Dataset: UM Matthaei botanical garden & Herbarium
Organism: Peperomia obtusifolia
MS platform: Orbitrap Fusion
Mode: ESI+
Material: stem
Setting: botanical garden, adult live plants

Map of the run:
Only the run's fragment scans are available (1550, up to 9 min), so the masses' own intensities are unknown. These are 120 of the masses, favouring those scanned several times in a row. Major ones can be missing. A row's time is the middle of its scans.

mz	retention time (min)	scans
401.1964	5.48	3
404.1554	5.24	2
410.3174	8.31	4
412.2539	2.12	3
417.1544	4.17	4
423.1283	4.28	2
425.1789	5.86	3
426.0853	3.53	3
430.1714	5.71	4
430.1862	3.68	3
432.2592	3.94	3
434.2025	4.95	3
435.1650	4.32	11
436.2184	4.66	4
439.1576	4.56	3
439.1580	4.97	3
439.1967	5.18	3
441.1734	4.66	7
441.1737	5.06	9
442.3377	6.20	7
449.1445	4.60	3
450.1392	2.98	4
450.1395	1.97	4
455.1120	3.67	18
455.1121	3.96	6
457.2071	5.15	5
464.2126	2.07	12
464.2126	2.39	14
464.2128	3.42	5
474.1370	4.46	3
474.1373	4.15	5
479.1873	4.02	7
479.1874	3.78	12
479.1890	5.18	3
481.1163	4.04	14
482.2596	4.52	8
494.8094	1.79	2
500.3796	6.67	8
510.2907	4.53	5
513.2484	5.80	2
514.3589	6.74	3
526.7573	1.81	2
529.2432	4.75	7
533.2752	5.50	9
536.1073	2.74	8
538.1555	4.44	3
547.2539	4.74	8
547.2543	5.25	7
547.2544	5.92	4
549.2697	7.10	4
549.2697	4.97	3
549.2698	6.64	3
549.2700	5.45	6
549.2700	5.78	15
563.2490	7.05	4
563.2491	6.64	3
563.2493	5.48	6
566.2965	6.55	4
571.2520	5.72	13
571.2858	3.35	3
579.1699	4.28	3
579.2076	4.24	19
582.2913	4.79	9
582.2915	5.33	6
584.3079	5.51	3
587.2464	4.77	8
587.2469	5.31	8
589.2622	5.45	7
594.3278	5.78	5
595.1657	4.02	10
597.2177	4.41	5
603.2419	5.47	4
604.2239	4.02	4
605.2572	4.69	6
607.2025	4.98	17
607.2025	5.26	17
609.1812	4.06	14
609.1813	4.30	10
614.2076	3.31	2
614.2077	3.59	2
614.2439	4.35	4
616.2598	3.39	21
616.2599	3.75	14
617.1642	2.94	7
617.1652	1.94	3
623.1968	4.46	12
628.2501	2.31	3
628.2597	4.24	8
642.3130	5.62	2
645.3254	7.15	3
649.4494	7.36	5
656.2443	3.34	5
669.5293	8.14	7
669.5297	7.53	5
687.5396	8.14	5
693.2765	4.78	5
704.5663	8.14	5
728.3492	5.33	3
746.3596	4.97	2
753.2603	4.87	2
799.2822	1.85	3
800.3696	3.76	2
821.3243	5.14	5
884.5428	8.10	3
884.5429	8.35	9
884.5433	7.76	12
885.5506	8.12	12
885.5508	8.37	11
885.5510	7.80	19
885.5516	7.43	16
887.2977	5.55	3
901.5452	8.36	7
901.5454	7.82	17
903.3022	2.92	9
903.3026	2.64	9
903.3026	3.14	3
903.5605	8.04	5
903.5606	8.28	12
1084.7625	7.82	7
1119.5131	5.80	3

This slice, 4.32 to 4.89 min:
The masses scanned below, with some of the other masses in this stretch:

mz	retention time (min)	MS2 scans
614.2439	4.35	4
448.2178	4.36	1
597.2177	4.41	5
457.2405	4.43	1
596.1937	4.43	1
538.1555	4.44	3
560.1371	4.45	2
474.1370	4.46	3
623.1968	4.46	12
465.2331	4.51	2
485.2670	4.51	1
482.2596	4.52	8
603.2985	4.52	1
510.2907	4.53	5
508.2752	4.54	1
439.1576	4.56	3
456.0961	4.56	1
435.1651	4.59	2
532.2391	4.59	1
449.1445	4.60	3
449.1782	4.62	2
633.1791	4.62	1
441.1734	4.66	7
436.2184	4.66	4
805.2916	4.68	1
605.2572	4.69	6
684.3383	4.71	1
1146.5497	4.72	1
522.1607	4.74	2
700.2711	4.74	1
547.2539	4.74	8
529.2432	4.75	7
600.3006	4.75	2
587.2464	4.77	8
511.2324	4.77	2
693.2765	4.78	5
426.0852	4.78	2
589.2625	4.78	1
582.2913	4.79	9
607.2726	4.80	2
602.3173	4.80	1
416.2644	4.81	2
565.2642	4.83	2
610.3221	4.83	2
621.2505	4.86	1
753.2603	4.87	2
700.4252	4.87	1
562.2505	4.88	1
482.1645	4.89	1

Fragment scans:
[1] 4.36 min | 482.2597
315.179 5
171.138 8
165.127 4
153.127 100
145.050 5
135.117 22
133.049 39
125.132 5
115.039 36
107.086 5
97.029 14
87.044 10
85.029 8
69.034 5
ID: Ion C21H40NO11+, likely [M+NH4]+ of C21H36O11; structure open.
Peak formulas, by exact mass: 69.034 C4H5O+ | 85.029 C4H5O2+ | 87.044 C4H7O2+ | 97.029 C5H5O2+ | 107.086 C8H11+ | 115.039 C5H7O3+ | 125.132 C9H17+ | 133.049 C5H9O4+ | 135.117 C10H15+ | 145.050 C6H9O4+ | 153.127 C10H17O+ | 165.127 C11H17O+ | 171.138 C10H19O2+ | 315.179 C16H27O6+
Possible structures for C21H36O11 [M+NH4]+ (probability): C=CC1(C)CCC(C(C)(C)OC2OC(COC3OCC(O)(CO)C3O)C(O)C(O)C2O)O1, p=0.13 | CC1(C)C2CCC(O)(COC3OC(COC4OCC(O)(CO)C4O)C(O)C(O)C3O)C1C2, p=0.04 | CC1(C)OC2(C)CCC1CC2OC1OC(COC2OCC(O)(CO)C2O)C(O)C(O)C1O, p=0.04 | Linalool oxide D 3-[apiosyl-(1->6)-glucoside], C=CC1(C)CCC(OC2OC(COC3OCC(O)(CO)C3O)C(O)C(O)C2O)C(C)(C)O1, p=0.04 | not listed, p=0.75

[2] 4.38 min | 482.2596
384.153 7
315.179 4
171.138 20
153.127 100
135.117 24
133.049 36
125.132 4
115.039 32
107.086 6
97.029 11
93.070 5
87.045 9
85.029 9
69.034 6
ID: Ion C21H40NO11+, likely [M+NH4]+ of C21H36O11; structure open.
Peak formulas, by exact mass: 69.034 C4H5O+ | 85.029 C4H5O2+ | 87.045 C4H7O2+ | 93.070 C7H9+ | 97.029 C5H5O2+ | 107.086 C8H11+ | 115.039 C5H7O3+ | 125.132 C9H17+ | 133.049 C5H9O4+ | 135.117 C10H15+ | 153.127 C10H17O+ | 171.138 C10H19O2+
Possible structures for C21H36O11 [M+NH4]+ (probability): C=CC1(C)CCC(C(C)(C)OC2OC(COC3OCC(O)(CO)C3O)C(O)C(O)C2O)O1, p=0.13 | CC1(C)C2CCC(O)(COC3OC(COC4OCC(O)(CO)C4O)C(O)C(O)C3O)C1C2, p=0.04 | CC1(C)OC2(C)CCC1CC2OC1OC(COC2OCC(O)(CO)C2O)C(O)C(O)C1O, p=0.04 | Linalool oxide D 3-[apiosyl-(1->6)-glucoside], C=CC1(C)CCC(OC2OC(COC3OCC(O)(CO)C3O)C(O)C(O)C2O)C(C)(C)O1, p=0.04 | not listed, p=0.75

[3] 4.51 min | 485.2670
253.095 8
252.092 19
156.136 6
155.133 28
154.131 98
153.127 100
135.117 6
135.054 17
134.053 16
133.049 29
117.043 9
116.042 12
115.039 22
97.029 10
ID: Small ions: 135.117 C10H15+, 115.039 C5H7O3+, 97.029 C5H5O2+.

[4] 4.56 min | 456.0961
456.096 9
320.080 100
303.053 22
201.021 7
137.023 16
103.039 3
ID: Ranked ion formulas (unconfirmed): C19H22NO10S+, score 0.43.

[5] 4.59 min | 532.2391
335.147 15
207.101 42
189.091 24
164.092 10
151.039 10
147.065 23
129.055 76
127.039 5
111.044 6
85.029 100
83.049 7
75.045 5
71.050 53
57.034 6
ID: Ion C24H38NO12+, likely [M+NH4]+ of C24H34O12; structure open.
Peak formulas, by exact mass: 57.034 C3H5O+ | 71.050 C4H7O+ | 75.045 C3H7O2+ | 83.049 C5H7O+ | 85.029 C4H5O2+ | 111.044 C6H7O2+ | 127.039 C6H7O3+ | 129.055 C6H9O3+ | 147.065 C6H11O4+ | 151.039 C8H7O3+ | 164.092 C6H14NO4+ | 189.091 C12H13O2+ | 207.101 C12H15O3+

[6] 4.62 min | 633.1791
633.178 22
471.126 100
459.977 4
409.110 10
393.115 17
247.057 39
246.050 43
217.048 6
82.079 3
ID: Ion C28H34NaO15+, likely [M+Na]+ of C28H34O15; structure open.
Peak formulas, by exact mass: 217.048 C10H10NaO4+ | 246.050 C11H11NaO5+• | 247.057 C11H12NaO5+ | 393.115 C17H22NaO9+ | 409.110 C17H22NaO10+ | 471.126 C22H24NaO10+ | 633.178 C28H34NaO15+ (precursor)
Possible structures for C28H34O15 [M+Na]+ (probability): COc1cc(C=CC(=O)O)cc(OC)c1OC(CO)C(=O)c1cc(OC)c(OC2OC(CO)C(O)C(O)C2O)c(OC)c1 (in silico), p=0.11 | not listed, p=0.89

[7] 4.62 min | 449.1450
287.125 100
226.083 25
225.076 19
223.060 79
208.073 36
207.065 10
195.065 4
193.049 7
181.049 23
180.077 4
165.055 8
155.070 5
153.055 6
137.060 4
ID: Ion C22H25O10+, likely [M+H]+ of C22H24O10; structure open.
Peak formulas, by exact mass: 137.060 C8H9O2+ | 153.055 C8H9O3+ | 155.070 C8H11O3+ | 165.055 C9H9O3+ | 181.049 C9H9O4+ | 193.049 C10H9O4+ | 195.065 C10H11O4+ | 207.065 C11H11O4+ | 208.073 C11H12O4+• | 223.060 C11H11O5+ | 225.076 C11H13O5+ | 226.083 C11H14O5+•
Possible structures for C22H24O10 [M+H]+ (probability): COc1cc(C(=O)C(CO)Oc2c(OC)cc(C=CC(=O)O)cc2OC)cc(OC)c1O (in silico), p=0.15 | not listed, p=0.85

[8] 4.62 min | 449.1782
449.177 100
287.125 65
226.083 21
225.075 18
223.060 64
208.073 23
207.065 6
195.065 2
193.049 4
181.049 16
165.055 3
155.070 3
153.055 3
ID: Ion formula probably C21H30NaO9+. A better scan would help confirm this.
Peak formulas, by exact mass: 153.055 C8H9O3+ | 155.070 C8H11O3+ | 165.055 C9H9O3+ | 181.049 C9H9O4+ | 193.049 C10H9O4+ | 207.065 C11H11O4+ | 208.073 C11H12O4+• | 223.060 C11H11O5+ | 225.075 C11H13O5+ | 226.083 C11H14O5+• | 287.125 C15H20NaO4+ | 449.177 C21H30NaO9+ (precursor)

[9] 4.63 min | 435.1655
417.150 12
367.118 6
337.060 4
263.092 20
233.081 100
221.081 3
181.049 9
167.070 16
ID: [M+H]+ of C22H26O9; best candidate, uncertain: Ciwujiatone, COc1cc(C(=O)C2COC(c3cc(OC)c(O)c(OC)c3)C2CO)cc(OC)c1O.
Peak formulas, by exact mass: 167.070 C9H11O3+ | 181.049 C9H9O4+ | 233.081 C13H13O4+ | 263.092 C14H15O5+ | 367.118 C21H19O6+
Possible structures for C22H26O9 [M+H]+ (probability): Ciwujiatone, COc1cc(C(=O)C2COC(c3cc(OC)c(O)c(OC)c3)C2CO)cc(OC)c1O, p=0.65 | not listed, p=0.35

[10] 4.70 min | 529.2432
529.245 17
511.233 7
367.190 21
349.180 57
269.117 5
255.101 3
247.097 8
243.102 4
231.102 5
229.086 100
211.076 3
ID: The ion is C29H37O9+.
Peak formulas, by exact mass: 229.086 C14H13O3+ | 231.102 C14H15O3+ | 247.097 C14H15O4+ | 269.117 C17H17O3+ | 349.180 C23H25O3+ | 367.190 C23H27O4+ | 511.233 C29H35O8+ (loss of H2O) | 529.245 C29H37O9+ (precursor)

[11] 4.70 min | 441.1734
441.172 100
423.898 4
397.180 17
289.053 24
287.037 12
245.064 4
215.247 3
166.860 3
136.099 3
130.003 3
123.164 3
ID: Ion C19H30NaO10+, likely [M+Na]+ of C19H30O10; structure open. A better scan would help confirm this.
Peak formulas, by exact mass: 245.064 C8H14NaO7+ | 287.037 C9H12NaO9+ | 289.053 C9H14NaO9+ | 441.172 C19H30NaO10+ (precursor)
Possible structures for C19H30O10 [M+Na]+ (probability): CC(C)C1=CC(OC2OC(COC(=O)CC(=O)O)C(O)C(O)C2O)C(C)(O)CC1, p=0.15 | C=CC(C)(O)CCC=C(C)COC1OC(COC(=O)CC(=O)O)C(O)C(O)C1O (in silico), p=0.04 | not listed, p=0.81

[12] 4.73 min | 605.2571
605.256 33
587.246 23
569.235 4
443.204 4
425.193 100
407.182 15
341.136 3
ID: Ion C29H42NaO12+, likely [M+Na]+ of C29H42O12; structure open.
Peak formulas, by exact mass: 407.182 C23H28NaO5+ | 425.193 C23H30NaO6+ | 587.246 C29H40NaO11+ (loss of H2O) | 605.256 C29H42NaO12+ (precursor)

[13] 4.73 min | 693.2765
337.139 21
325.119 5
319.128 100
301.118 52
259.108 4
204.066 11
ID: Ion formula probably C35H41N4O11+. Likely class: Tetrapyrroles and derivatives.
Peak formulas, by exact mass: 204.066 C11H10NO3+ | 259.108 C14H15N2O3+ | 301.118 C16H17N2O4+ | 319.128 C16H19N2O5+ | 325.119 C18H17N2O4+ | 337.139 C16H21N2O6+

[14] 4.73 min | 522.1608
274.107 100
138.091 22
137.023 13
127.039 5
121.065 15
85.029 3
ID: The ion is C24H28NO12+.
Peak formulas, by exact mass: 121.065 C8H9O+ | 127.039 C6H7O3+ | 137.023 C7H5O3+ | 138.091 C8H12NO+ | 274.107 C15H16NO4+

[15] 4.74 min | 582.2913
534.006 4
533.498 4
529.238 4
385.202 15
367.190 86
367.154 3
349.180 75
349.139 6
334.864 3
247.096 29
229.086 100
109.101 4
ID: Ion C29H44NO11+, likely [M+NH4]+ of C29H40O11; structure open. Some main peaks are unassigned, so the spectrum may be mixed.

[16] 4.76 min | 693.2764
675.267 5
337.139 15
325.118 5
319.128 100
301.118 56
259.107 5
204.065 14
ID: Ion C35H41N4O11+, likely [M+H]+ of C35H40N4O11; structure open. Likely class: Tetrapyrroles and derivatives.
Peak formulas, by exact mass: 204.065 C11H10NO3+ | 259.107 C14H15N2O3+ | 301.118 C16H17N2O4+ | 319.128 C16H19N2O5+ | 325.118 C18H17N2O4+ | 337.139 C16H21N2O6+ | 675.267 C35H39N4O10+ (loss of H2O)
Possible structures for C35H40N4O11 [M+H]+ (probability): COC(=O)C1C(=O)c2c([nH]c(Cc3[nH]c(C=O)c(C)c3CCO)c2C)C1c1[nH]c(C=C2NC(=O)C(C(O)CO)=C2CO)c(C)c1CCC(=O)O (in silico), p=0.11 | not listed, p=0.89

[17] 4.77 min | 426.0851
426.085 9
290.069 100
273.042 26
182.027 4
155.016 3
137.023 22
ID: Ranked ion formulas (unconfirmed): C18H20NO9S+, score 0.70. The first would be C18H19NO9S as [M+H]+. Under C18H20NO9S+: assigned product ions: 290.069 C11H16NO6S+, 273.042 C11H13O6S+, 182.027 C8H8NO2S+, 137.023 C7H5O3+.

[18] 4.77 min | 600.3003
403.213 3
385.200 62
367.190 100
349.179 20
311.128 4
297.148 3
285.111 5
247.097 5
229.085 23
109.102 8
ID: Comes out with scan 12, and the two masses fit one molecule, C29H42O12, as [M+Na]+ there and [M+NH4]+ here. That would make the ion C29H46NO12+.

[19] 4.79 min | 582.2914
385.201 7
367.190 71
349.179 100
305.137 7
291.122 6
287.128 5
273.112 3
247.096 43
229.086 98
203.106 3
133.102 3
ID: Ion C29H44NO11+, likely [M+NH4]+ of C29H40O11; structure open. Some main peaks are unassigned, so the spectrum may be mixed.

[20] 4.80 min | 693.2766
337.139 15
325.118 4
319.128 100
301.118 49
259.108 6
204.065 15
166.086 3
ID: Ion formula probably C35H41N4O11+. Likely class: Tetrapyrroles and derivatives.
Peak formulas, by exact mass: 204.065 C11H10NO3+ | 259.108 C14H15N2O3+ | 301.118 C16H17N2O4+ | 319.128 C16H19N2O5+ | 337.139 C16H21N2O6+

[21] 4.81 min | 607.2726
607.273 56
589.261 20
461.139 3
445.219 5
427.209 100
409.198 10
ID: Ion C29H44NaO12+, likely [M+Na]+ of C29H44O12; structure open.
Peak formulas, by exact mass: 409.198 C23H30NaO5+ | 427.209 C23H32NaO6+ | 445.219 C23H34NaO7+ | 589.261 C29H42NaO11+ (loss of H2O) | 607.273 C29H44NaO12+ (precursor)

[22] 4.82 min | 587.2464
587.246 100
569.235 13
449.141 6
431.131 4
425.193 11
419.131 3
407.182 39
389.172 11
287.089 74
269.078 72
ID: Comes out with scan 15, and together they fit one molecule, C29H40O11, as [M+NH4]+ there and [M+Na]+ here. That would make the ion C29H40NaO11+.
Peak formulas, by exact mass: 269.078 C14H14NaO4+ | 287.089 C14H16NaO5+ | 389.172 C23H26NaO4+ | 407.182 C23H28NaO5+ | 425.193 C23H30NaO6+ | 431.131 C20H24NaO9+ | 449.141 C20H26NaO10+ | 569.235 C29H38NaO10+ (loss of H2O) | 587.246 C29H40NaO11+ (precursor)

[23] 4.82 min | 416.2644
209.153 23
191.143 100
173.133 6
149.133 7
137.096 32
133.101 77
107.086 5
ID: Ion C21H38NO7+, likely [M+NH4]+ of C21H34O7; structure open.
Peak formulas, by exact mass: 107.086 C8H11+ | 133.101 C10H13+ | 137.096 C9H13O+ | 149.133 C11H17+ | 173.133 C13H17+ | 191.143 C13H19O+ | 209.153 C13H21O2+

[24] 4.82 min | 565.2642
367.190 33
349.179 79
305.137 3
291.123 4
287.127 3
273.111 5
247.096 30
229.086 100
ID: Elutes with scan 15, and the two masses fit one molecule, C29H40O11, as [M+NH4]+ there and [M+H]+ here. So this ion is probably C29H41O11+.
Peak formulas, by exact mass: 229.086 C14H13O3+ | 247.096 C14H15O4+ | 273.111 C16H17O4+ | 367.190 C23H27O4+

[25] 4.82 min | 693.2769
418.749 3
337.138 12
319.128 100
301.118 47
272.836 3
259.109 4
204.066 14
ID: Ion C35H41N4O11+, likely [M+H]+ of C35H40N4O11; structure open. Likely class: Tetrapyrroles and derivatives.
Peak formulas, by exact mass: 204.066 C11H10NO3+ | 301.118 C16H17N2O4+ | 319.128 C16H19N2O5+ | 337.138 C16H21N2O6+
Possible structures for C35H40N4O11 [M+H]+ (probability): COC(=O)C1C(=O)c2c([nH]c(Cc3[nH]c(C=O)c(C)c3CCO)c2C)C1c1[nH]c(C=C2NC(=O)C(C(O)CO)=C2CO)c(C)c1CCC(=O)O (in silico), p=0.11 | not listed, p=0.89

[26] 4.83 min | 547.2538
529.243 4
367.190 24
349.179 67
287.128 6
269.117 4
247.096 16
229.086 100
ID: Elutes with scan 15, and the two masses fit one molecule, C29H40O11, as [M+NH4]+ there and [M+H-H2O]+ here. So this ion is probably C29H39O10+.
Peak formulas, by exact mass: 229.086 C14H13O3+ | 247.096 C14H15O4+ | 269.117 C17H17O3+ | 287.128 C17H19O4+ | 349.179 C23H25O3+ | 367.190 C23H27O4+

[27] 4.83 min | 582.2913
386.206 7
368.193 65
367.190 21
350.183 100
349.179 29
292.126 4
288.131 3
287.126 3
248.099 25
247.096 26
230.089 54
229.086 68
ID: The ion is C29H44NO11+. A better scan would help confirm this.
Peak formulas, by exact mass: 229.086 C14H13O3+ | 247.096 C14H15O4+ | 350.183 C15H28NO8+ | 368.193 C15H30NO9+

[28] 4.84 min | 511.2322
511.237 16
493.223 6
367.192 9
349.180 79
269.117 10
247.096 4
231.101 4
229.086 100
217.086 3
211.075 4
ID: The ion is C29H35O8+. This ion alone may not settle the call.
Peak formulas, by exact mass: 229.086 C14H13O3+ | 247.096 C14H15O4+ | 269.117 C17H17O3+ | 349.180 C23H25O3+ | 367.192 C23H27O4+ | 493.223 C29H33O7+ (loss of H2O) | 511.237 C29H35O8+ (precursor)

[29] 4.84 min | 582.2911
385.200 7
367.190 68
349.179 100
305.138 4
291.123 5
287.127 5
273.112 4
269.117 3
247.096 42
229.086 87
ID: Ion C29H44NO11+, likely [M+NH4]+ of C29H40O11; structure open. Some main peaks are unassigned, so the spectrum may be mixed.

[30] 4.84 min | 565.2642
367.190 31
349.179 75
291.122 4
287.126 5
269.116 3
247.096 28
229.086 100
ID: Comes out with scan 15, and together they fit one molecule, C29H40O11, as [M+NH4]+ there and [M+H]+ here. The ion is then C29H41O11+.
Peak formulas, by exact mass: 229.086 C14H13O3+ | 247.096 C14H15O4+ | 367.190 C23H27O4+

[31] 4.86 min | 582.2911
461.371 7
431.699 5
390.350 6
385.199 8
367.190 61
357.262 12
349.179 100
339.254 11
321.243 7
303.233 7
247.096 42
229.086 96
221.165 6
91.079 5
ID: Ion C29H44NO11+, likely [M+NH4]+ of C29H40O11; structure open. Some main peaks are unassigned, so the spectrum may be mixed.

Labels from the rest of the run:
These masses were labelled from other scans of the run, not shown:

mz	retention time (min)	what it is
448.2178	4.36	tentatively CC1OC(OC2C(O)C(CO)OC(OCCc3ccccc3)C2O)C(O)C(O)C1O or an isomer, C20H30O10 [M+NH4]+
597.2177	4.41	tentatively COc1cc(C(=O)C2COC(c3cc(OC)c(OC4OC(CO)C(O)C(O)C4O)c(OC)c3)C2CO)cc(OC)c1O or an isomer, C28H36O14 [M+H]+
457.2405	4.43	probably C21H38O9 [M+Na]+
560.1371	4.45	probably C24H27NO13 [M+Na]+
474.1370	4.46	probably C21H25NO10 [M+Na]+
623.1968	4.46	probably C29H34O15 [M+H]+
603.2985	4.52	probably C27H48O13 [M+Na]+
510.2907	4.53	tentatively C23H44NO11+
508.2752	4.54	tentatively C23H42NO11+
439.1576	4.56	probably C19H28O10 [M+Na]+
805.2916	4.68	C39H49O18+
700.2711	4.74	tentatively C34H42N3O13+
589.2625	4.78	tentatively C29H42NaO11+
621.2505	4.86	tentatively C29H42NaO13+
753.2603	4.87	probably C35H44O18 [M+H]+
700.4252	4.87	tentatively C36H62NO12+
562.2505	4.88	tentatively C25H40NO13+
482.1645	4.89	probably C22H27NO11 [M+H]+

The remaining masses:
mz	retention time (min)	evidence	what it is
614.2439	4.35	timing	probably [M+NH4]+ of the molecule that gives 597.2177 (C28H36O14)
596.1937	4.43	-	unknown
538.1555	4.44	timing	probably [M+H]+ of the molecule that gives 560.1371 (C24H27NO13)
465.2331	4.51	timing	probably [M+H]+ of the molecule that gives 482.2596 (C21H36O11)
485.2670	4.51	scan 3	unknown
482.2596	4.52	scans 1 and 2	probably C21H36O11 [M+NH4]+
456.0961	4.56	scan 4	unknown
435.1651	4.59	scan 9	tentatively Ciwujiatone, C22H26O9 [M+H]+
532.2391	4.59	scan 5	probably C24H34O12 [M+NH4]+
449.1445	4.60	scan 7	probably C22H24O10 [M+H]+
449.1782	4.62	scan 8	tentatively C21H30NaO9+
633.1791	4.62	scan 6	probably C28H34O15 [M+Na]+
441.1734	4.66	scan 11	probably C19H30O10 [M+Na]+
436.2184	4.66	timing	probably [M+NH4]+ of the molecule that gives 441.1734 (C19H30O10)
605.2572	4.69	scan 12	probably C29H42O12 [M+Na]+
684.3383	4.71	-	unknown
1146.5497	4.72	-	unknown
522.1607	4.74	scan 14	C24H28NO12+
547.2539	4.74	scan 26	C29H39O10+
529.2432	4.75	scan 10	C29H37O9+
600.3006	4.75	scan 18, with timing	probably [M+NH4]+ of the molecule that gives 605.2572 (C29H42O12)
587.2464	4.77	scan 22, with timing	probably [M+Na]+ of the molecule that gives 565.2642 (C29H40O11)
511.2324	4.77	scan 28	probably C29H35O8+
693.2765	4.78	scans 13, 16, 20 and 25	probably C35H40N4O11 [M+H]+
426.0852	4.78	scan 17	unknown
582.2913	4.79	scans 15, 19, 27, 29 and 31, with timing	probably [M+NH4]+ of the molecule that gives 565.2642 (C29H40O11)
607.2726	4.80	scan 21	probably C29H44O12 [M+Na]+
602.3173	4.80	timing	probably [M+NH4]+ of the molecule that gives 607.2726 (C29H44O12)
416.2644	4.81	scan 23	probably C21H34O7 [M+NH4]+
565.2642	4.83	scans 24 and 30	probably C29H40O11 [M+H]+
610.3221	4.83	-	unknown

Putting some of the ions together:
- At 4.41 min, 2 masses probably come from one molecule, tentatively COc1cc(C(=O)C2COC(c3cc(OC)c(OC4OC(CO)C(O)C(O)C4O)c(OC)c3)C2CO)cc(OC)c1O or an isomer (C28H36O14): 597.2177 [M+H]+ and 614.2439 [M+NH4]+.
- At 4.45 min, 2 masses probably come from one molecule, C24H27NO13: 560.1371 [M+Na]+ and 538.1555 [M+H]+.
- At 4.52 min, 2 masses probably come from one molecule, C21H36O11: 482.2596 [M+NH4]+ and 465.2331 [M+H]+.
- At 4.66 min, 2 masses probably come from one molecule, C19H30O10: 441.1734 [M+Na]+ and 436.2184 [M+NH4]+.
- At 4.69 min, 2 masses probably come from one molecule, C29H42O12: 605.2572 [M+Na]+ and 600.3006 [M+NH4]+.
- At 4.80 min, 2 masses probably come from one molecule, C29H44O12: 607.2726 [M+Na]+ and 602.3173 [M+NH4]+.
- At 4.83 min, 3 masses probably come from one molecule, C29H40O11: 565.2642 [M+H]+, 587.2464 [M+Na]+ and 582.2913 [M+NH4]+.